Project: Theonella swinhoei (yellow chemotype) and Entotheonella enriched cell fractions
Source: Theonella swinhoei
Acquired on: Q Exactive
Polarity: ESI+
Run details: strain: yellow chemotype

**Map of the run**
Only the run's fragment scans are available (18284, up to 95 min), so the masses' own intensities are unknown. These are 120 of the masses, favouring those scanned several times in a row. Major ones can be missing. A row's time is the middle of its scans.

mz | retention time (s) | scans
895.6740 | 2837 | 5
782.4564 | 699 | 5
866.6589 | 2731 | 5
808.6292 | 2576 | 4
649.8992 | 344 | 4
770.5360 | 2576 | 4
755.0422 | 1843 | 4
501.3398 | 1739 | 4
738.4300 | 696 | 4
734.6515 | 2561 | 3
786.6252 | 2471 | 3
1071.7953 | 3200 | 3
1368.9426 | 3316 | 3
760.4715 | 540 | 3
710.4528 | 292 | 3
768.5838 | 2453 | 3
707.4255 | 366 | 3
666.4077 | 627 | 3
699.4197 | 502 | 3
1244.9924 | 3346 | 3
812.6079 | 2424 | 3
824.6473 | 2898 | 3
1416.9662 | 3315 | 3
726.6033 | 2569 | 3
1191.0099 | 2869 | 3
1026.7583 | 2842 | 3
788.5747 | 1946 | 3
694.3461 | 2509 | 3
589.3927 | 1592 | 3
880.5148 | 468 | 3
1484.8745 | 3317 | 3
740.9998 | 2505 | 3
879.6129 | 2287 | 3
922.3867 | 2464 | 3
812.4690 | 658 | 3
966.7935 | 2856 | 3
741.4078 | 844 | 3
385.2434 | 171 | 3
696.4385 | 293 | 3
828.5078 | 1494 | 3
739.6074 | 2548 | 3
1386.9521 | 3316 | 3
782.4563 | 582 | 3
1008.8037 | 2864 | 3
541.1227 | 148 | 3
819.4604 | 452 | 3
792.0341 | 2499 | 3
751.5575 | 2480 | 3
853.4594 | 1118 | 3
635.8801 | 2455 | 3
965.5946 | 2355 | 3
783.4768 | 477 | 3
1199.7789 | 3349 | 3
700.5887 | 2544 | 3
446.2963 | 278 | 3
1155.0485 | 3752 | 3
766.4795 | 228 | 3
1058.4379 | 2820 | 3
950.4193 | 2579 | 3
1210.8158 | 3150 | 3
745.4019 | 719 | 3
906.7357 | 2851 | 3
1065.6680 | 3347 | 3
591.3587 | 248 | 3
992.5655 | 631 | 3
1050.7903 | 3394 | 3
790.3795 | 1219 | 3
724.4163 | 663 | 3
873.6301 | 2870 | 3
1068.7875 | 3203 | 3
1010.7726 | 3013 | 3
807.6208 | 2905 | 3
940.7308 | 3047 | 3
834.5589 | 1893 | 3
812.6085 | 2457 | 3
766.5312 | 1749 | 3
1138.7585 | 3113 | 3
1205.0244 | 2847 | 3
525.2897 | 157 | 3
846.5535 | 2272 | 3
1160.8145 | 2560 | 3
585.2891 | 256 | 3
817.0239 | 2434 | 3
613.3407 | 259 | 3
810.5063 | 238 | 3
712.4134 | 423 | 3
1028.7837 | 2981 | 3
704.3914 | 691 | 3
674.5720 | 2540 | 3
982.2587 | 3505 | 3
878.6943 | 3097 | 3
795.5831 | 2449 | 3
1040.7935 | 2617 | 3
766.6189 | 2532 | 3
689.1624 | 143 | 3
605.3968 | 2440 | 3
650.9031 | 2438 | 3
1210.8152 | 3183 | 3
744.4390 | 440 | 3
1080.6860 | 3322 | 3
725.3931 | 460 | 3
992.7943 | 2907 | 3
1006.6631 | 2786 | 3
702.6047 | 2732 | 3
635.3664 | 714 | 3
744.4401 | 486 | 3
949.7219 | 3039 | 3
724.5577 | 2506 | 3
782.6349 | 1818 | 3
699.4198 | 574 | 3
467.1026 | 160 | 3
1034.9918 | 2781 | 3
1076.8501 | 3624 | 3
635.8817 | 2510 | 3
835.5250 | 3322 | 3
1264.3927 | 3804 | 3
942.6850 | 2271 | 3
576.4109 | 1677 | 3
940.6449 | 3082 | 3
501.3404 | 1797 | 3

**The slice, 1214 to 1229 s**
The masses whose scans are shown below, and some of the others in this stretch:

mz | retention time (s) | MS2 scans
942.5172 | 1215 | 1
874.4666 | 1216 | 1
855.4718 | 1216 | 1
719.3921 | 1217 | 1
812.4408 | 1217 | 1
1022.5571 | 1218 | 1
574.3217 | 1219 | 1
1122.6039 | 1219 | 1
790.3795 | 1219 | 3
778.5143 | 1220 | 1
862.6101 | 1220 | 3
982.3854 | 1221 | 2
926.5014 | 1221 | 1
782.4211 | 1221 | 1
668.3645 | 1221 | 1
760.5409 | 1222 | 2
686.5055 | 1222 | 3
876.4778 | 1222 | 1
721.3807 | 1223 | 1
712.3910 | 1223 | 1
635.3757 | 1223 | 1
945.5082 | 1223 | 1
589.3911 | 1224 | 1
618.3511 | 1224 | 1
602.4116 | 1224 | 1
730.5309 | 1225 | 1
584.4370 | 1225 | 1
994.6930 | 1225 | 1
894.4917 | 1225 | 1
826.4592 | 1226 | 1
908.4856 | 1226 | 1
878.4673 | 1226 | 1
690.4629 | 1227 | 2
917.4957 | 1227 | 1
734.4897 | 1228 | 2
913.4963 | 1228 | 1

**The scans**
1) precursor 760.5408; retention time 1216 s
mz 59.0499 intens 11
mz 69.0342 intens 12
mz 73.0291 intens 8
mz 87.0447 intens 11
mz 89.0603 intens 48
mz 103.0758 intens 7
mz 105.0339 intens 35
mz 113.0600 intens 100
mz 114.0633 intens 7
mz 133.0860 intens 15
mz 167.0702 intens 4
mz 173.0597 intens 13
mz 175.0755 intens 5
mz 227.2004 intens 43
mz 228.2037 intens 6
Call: Likely formula C37H74O14 ([M+NH4]+, ion C37H78NO14+).
Peak assignments: 227.2004 C14H27O2+ | 175.0755 C11H11O2+ | 167.0702 C9H11O3+ | 113.0600 C6H9O2+ | 105.0339 C7H5O+ | 103.0758 C5H11O2+ | 89.0603 C4H9O2+ | 87.0447 C4H7O2+ | 73.0291 C3H5O2+ | 69.0342 C4H5O+ | 59.0499 C3H7O+
Candidates for C37H74O14 [M+NH4]+, with the chance of each: CCCCCCCCCCCC(=O)OCCOCCOCCOCCOCCOCCOCCOCCOCCOCCOCCOCCOC (0.47) | not listed (0.53)

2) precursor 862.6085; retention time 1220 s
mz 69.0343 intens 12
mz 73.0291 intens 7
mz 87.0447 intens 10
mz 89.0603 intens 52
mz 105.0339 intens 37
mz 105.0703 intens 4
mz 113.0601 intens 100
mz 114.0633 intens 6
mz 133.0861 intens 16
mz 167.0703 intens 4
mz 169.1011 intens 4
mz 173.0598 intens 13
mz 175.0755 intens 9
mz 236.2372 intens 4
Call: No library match. Formula: undetermined. By mass alone: 89.0603 C4H9O2+, 87.0447 C4H7O2+, 73.0291 C3H5O2+. Possible markers: 89.0603 (polyethylene glycol unit).

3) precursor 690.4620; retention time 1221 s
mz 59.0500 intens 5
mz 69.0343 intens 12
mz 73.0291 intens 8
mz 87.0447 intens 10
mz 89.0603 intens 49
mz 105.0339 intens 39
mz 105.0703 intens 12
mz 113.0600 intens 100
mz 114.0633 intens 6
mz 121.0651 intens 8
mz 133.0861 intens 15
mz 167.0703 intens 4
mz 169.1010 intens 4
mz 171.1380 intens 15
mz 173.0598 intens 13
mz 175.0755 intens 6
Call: Likely formula C32H64O14 ([M+NH4]+, ion C32H68NO14+).
Peak assignments: 175.0755 C11H11O2+ | 171.1380 C10H19O2+ | 169.1010 C13H13+ | 167.0703 C9H11O3+ | 121.0651 C8H9O+ | 113.0600 C6H9O2+ | 105.0703 C8H9+ | 105.0339 C7H5O+ | 89.0603 C4H9O2+ | 87.0447 C4H7O2+ | 73.0291 C3H5O2+ | 69.0343 C4H5O+ | 59.0500 C3H7O+
Candidates for C32H64O14 [M+NH4]+, with the chance of each: CCCCC(CC)C(=O)OCCOCCOCCOCCOCCOCCOCCOCCOCCOCCOCCOCCO (0.10) | CCCCCCCC(=O)OCCOCCOCCOCCOCCOCCOCCOCCOCCOCCOCCOCCO (0.08) | not listed (0.82)

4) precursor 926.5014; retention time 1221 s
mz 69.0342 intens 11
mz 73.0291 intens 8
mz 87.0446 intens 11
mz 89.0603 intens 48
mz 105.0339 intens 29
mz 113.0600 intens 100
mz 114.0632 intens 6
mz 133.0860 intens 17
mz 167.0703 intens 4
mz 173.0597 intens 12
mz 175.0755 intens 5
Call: Tentative composition C47H76NO17+.
Peak assignments: 175.0755 C11H11O2+ | 167.0703 C9H11O3+ | 113.0600 C6H9O2+ | 105.0339 C7H5O+ | 89.0603 C4H9O2+ | 87.0446 C4H7O2+ | 73.0291 C3H5O2+ | 69.0342 C4H5O+

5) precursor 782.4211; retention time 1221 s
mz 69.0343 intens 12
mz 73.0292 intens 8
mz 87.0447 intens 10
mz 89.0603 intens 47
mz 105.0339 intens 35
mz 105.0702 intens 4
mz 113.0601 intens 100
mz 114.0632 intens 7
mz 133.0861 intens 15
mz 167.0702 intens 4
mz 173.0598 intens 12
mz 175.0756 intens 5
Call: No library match. Formula: undetermined. By mass alone: 89.0603 C4H9O2+, 87.0447 C4H7O2+, 73.0292 C3H5O2+. Possible markers: 89.0603 (polyethylene glycol unit).

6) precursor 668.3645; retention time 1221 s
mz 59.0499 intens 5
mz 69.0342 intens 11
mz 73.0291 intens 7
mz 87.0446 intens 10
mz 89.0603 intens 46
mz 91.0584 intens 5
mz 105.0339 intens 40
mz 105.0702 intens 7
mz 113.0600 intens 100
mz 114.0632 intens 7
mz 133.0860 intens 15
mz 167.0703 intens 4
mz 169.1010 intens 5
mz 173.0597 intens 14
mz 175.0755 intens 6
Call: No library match. Ranked ion formulas (unconfirmed): C34H54NO12+, score 0.28. By mass alone: 89.0603 C4H9O2+, 87.0446 C4H7O2+, 73.0291 C3H5O2+. Possible markers: 89.0603 (polyethylene glycol unit).

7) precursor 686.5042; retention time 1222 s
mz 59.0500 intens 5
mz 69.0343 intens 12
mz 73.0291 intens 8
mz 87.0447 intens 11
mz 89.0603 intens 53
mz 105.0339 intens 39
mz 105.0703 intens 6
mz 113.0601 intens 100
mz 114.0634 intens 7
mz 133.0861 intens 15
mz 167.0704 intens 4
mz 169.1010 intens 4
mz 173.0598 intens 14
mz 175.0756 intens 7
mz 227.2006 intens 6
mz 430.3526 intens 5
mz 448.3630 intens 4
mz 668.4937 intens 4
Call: Tentative composition C34H72NO12+. The call may need more than this one scan.
Peak assignments: 668.4937 C34H70NO11+ loss of H2O | 448.3630 C24H50NO6+ | 227.2006 C14H27O2+ | 175.0756 C11H11O2+ | 169.1010 C13H13+ | 167.0704 C9H11O3+ | 113.0601 C6H9O2+ | 105.0703 C8H9+ | 105.0339 C7H5O+ | 89.0603 C4H9O2+ | 87.0447 C4H7O2+ | 73.0291 C3H5O2+ | 69.0343 C4H5O+ | 59.0500 C3H7O+
Candidates for C34H68O12 [M+NH4]+, with the chance of each: CCCCCCCCCCCCOCCOCCOCCOCCOCCOCCOCCOCCOCCOCCOC(C)=O (0.23) | not listed (0.77)

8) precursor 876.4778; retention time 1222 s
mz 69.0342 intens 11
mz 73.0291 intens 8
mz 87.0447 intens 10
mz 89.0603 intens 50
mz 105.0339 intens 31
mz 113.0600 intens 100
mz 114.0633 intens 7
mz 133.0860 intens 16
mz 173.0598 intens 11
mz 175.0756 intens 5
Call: Tentative composition C46H70NO15+. Another ion of the same compound would help confirm this.
Peak assignments: 175.0756 C11H11O2+ | 113.0600 C6H9O2+ | 105.0339 C7H5O+ | 89.0603 C4H9O2+ | 87.0447 C4H7O2+ | 73.0291 C3H5O2+ | 69.0342 C4H5O+

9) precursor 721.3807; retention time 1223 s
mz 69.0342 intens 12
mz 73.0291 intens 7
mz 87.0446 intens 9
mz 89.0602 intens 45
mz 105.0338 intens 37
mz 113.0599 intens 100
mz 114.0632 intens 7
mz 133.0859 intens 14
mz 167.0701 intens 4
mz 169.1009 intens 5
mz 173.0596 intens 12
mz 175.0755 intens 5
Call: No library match. Ranked ion formulas (unconfirmed): C38H57O13+, score 0.29. By mass alone: 89.0602 C4H9O2+, 87.0446 C4H7O2+, 73.0291 C3H5O2+. Possible markers: 89.0602 (polyethylene glycol unit).

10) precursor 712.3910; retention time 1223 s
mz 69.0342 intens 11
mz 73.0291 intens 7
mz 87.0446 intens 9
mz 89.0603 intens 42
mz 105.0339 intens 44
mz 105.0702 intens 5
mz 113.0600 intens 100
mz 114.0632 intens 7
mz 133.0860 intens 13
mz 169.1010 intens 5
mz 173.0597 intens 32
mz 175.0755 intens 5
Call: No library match. Formula: undetermined. By mass alone: 89.0603 C4H9O2+, 87.0446 C4H7O2+, 73.0291 C3H5O2+. Possible markers: 89.0603 (polyethylene glycol unit).

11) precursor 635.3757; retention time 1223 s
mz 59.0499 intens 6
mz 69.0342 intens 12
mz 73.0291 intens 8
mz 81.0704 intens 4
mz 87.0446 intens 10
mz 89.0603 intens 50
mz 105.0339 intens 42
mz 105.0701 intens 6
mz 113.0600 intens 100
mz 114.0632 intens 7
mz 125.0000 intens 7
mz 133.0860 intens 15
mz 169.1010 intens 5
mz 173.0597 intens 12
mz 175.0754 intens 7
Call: Tentative composition C35H51N6O3S+. The call may need more than this one scan.
Peak assignments: 169.1010 C13H13+ | 125.0000 C4HN2O3+ | 113.0600 C6H9O2+ | 105.0701 C8H9+ | 105.0339 C7H5O+ | 87.0446 C4H7O2+ | 81.0704 C6H9+ | 73.0291 C3H5O2+ | 69.0342 C4H5O+ | 59.0499 C3H7O+
Candidates for C35H50N6O3S [M+H]+, with the chance of each: CC(C)c1nc(CN(C)C(=O)NC(CCN2CCOCC2)C(=O)NC(CCC(N)Cc2ccccc2)Cc2ccccc2)cs1 (0.47) | not listed (0.53)

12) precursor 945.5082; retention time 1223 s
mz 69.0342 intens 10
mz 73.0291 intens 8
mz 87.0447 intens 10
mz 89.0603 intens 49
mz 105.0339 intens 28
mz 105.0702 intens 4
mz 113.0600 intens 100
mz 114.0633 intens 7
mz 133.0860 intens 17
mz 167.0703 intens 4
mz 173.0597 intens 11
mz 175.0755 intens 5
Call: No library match. Formula: undetermined. By mass alone: 89.0603 C4H9O2+, 87.0447 C4H7O2+, 73.0291 C3H5O2+. Possible markers: 89.0603 (polyethylene glycol unit).

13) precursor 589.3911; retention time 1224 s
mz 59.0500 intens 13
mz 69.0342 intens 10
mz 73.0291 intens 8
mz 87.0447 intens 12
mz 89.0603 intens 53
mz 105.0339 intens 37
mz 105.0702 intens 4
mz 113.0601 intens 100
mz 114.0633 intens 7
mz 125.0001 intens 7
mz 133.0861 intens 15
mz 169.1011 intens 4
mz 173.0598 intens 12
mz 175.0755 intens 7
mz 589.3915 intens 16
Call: Tentatively CCCCCCCCCCCC(=O)OCCOCCOCCOCCOCCOCCOCCOCCOC or a related isomer (C29H58O10, [M+Na]+). Class: Fatty Acyls. Another ion of the same compound would help confirm this.
Peak assignments: 589.3915 C29H58NaO10+ (precursor) | 113.0601 C6H9O2+ | 105.0702 C8H9+ | 105.0339 C7H5O+ | 89.0603 C4H9O2+ | 87.0447 C4H7O2+ | 73.0291 C3H5O2+ | 69.0342 C4H5O+ | 59.0500 C3H7O+

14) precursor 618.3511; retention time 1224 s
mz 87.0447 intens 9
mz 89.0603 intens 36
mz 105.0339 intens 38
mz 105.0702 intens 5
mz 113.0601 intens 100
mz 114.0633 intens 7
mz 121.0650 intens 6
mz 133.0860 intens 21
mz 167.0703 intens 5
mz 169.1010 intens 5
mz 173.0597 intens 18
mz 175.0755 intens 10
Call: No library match. Ranked ion formulas (unconfirmed): C30H52NO12+, score 0.13. By mass alone: 89.0603 C4H9O2+, 87.0447 C4H7O2+. Possible markers: 89.0603 (polyethylene glycol unit).

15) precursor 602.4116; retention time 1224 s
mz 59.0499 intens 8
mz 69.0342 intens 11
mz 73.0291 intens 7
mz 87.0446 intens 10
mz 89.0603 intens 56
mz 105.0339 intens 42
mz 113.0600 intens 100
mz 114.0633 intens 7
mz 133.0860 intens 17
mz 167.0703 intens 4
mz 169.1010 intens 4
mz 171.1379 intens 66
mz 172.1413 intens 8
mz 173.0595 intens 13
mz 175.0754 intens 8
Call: Likely formula C28H56O12 ([M+NH4]+, ion C28H60NO12+).
Peak assignments: 175.0754 C11H11O2+ | 171.1379 C10H19O2+ | 169.1010 C13H13+ | 167.0703 C9H11O3+ | 113.0600 C6H9O2+ | 105.0339 C7H5O+ | 89.0603 C4H9O2+ | 87.0446 C4H7O2+ | 73.0291 C3H5O2+ | 69.0342 C4H5O+ | 59.0499 C3H7O+
Candidates for C28H56O12 [M+NH4]+, with the chance of each: CCCCCCCC(=O)OCCOCCOCCOCCOCCOCCOCCOCCOCCOCCO (0.45) | CCCCC(CC)C(=O)OCCOCCOCCOCCOCCOCCOCCOCCOCCOCCO (0.22) | not listed (0.33)

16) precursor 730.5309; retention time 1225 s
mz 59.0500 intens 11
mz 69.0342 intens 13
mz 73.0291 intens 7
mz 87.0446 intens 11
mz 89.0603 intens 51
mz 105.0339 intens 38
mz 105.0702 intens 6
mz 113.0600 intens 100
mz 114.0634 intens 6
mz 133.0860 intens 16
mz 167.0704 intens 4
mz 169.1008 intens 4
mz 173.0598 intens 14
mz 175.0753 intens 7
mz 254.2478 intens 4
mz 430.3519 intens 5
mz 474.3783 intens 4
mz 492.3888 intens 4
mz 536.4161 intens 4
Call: Tentative composition C36H76NO13+. The call may need more than this one scan.
Peak assignments: 536.4161 C28H58NO8+ loss of C8H18O5 | 492.3888 C26H54NO7+ | 254.2478 C16H32NO+ | 175.0753 C11H11O2+ | 169.1008 C13H13+ | 167.0704 C9H11O3+ | 113.0600 C6H9O2+ | 105.0702 C8H9+ | 105.0339 C7H5O+ | 89.0603 C4H9O2+ | 87.0446 C4H7O2+ | 73.0291 C3H5O2+ | 69.0342 C4H5O+ | 59.0500 C3H7O+

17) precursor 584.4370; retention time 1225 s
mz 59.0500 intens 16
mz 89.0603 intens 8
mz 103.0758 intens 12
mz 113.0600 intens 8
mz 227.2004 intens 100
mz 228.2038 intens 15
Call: [M+NH4]+ of C29H58O10; probably CCCCCCCCCCCC(=O)OCCOCCOCCOCCOCCOCCOCCOCCOC or a near isomer. Class: Fatty Acyls.
Peak assignments: 227.2004 C14H27O2+ | 113.0600 C6H9O2+ | 103.0758 C5H11O2+ | 89.0603 C4H9O2+ | 59.0500 C3H7O+

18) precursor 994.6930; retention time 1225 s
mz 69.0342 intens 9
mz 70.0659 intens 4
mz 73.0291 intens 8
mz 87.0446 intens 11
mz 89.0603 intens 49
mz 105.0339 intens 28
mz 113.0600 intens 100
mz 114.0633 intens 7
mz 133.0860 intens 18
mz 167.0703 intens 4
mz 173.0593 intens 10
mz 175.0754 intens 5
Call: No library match. Formula: undetermined. By mass alone: 89.0603 C4H9O2+, 87.0446 C4H7O2+, 73.0291 C3H5O2+. Possible markers: 89.0603 (polyethylene glycol unit).

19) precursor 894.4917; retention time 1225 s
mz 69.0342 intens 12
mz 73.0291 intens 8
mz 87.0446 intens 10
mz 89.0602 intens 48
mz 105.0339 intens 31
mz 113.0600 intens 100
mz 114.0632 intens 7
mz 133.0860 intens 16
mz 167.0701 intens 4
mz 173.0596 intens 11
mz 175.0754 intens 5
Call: Tentative composition C46H72NO16+.
Peak assignments: 175.0754 C11H11O2+ | 167.0701 C9H11O3+ | 113.0600 C6H9O2+ | 105.0339 C7H5O+ | 89.0602 C4H9O2+ | 87.0446 C4H7O2+ | 73.0291 C3H5O2+ | 69.0342 C4H5O+

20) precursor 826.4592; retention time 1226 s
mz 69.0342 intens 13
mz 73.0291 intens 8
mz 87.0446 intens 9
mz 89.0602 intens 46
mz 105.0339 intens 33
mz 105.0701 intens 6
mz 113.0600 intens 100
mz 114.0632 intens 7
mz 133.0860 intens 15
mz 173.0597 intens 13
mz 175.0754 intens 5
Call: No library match. Formula: undetermined. By mass alone: 89.0602 C4H9O2+, 87.0446 C4H7O2+, 73.0291 C3H5O2+. Possible markers: 89.0602 (polyethylene glycol unit).

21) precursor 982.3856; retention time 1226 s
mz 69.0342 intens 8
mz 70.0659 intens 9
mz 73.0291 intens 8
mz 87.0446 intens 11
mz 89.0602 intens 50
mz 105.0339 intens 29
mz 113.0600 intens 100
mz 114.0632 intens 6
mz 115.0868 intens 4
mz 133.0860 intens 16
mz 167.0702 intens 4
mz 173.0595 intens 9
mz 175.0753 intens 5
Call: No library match. Formula: undetermined. By mass alone: 89.0602 C4H9O2+, 87.0446 C4H7O2+, 73.0291 C3H5O2+, 70.0659 C4H8N+. Possible markers: 89.0602 (polyethylene glycol unit).

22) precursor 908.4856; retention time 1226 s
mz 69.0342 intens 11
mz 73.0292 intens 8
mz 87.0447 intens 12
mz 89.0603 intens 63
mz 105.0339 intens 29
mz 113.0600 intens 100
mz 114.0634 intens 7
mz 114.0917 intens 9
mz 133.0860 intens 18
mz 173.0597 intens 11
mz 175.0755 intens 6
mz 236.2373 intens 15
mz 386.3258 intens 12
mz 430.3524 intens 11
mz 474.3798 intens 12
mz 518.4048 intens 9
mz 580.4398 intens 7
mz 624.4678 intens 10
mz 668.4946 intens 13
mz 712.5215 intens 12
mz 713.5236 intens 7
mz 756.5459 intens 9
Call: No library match. Formula: undetermined. By mass alone: 89.0603 C4H9O2+, 87.0447 C4H7O2+, 73.0292 C3H5O2+. Possible markers: 89.0603 (polyethylene glycol unit).

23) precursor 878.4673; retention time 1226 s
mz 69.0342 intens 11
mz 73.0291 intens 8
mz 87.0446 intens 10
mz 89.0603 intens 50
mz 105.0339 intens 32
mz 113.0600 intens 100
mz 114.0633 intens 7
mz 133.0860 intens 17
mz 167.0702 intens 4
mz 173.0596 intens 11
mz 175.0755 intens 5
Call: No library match. Formula: undetermined. By mass alone: 89.0603 C4H9O2+, 87.0446 C4H7O2+, 73.0291 C3H5O2+. Possible markers: 89.0603 (polyethylene glycol unit).

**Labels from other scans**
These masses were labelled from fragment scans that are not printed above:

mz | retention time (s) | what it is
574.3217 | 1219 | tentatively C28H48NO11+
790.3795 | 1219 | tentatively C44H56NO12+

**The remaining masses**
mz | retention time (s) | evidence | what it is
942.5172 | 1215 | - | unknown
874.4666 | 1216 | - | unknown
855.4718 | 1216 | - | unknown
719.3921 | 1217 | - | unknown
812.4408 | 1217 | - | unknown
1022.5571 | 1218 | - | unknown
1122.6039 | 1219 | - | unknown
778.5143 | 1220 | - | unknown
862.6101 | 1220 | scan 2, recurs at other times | unknown (perhaps background, or a peak's tail)
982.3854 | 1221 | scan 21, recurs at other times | unknown (perhaps background, or a peak's tail)
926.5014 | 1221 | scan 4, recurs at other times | tentatively C47H76NO17+ (perhaps background, or a peak's tail)
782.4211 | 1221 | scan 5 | unknown
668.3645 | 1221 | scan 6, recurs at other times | unknown (perhaps background, or a peak's tail)
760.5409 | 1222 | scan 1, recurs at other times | probably C37H74O14 [M+NH4]+ (perhaps background, or a peak's tail)
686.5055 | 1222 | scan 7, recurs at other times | tentatively C34H72NO12+ (perhaps background, or a peak's tail)
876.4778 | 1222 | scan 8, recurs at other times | tentatively C46H70NO15+ (perhaps background, or a peak's tail)
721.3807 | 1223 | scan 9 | unknown
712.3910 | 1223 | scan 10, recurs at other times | unknown (perhaps background, or a peak's tail)
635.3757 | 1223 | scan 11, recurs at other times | tentatively C35H51N6O3S+ (perhaps background, or a peak's tail)
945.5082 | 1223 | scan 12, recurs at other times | unknown (perhaps background, or a peak's tail)
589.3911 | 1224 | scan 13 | tentatively CCCCCCCCCCCC(=O)OCCOCCOCCOCCOCCOCCOCCOCCOC or an isomer, C29H58O10 [M+Na]+, usually a lab contaminant
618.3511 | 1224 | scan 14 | unknown
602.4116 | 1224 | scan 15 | probably C28H56O12 [M+NH4]+
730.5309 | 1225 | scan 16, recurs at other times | tentatively C36H76NO13+ (perhaps background, or a peak's tail)
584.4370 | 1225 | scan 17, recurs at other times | likely CCCCCCCCCCCC(=O)OCCOCCOCCOCCOCCOCCOCCOCCOC or an isomer, C29H58O10 [M+NH4]+, usually a lab contaminant (perhaps background, or a peak's tail)
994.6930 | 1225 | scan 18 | unknown
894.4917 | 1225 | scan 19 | tentatively C46H72NO16+
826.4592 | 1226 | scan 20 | unknown
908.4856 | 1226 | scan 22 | unknown
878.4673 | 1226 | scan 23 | unknown
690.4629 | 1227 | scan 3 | probably C32H64O14 [M+NH4]+
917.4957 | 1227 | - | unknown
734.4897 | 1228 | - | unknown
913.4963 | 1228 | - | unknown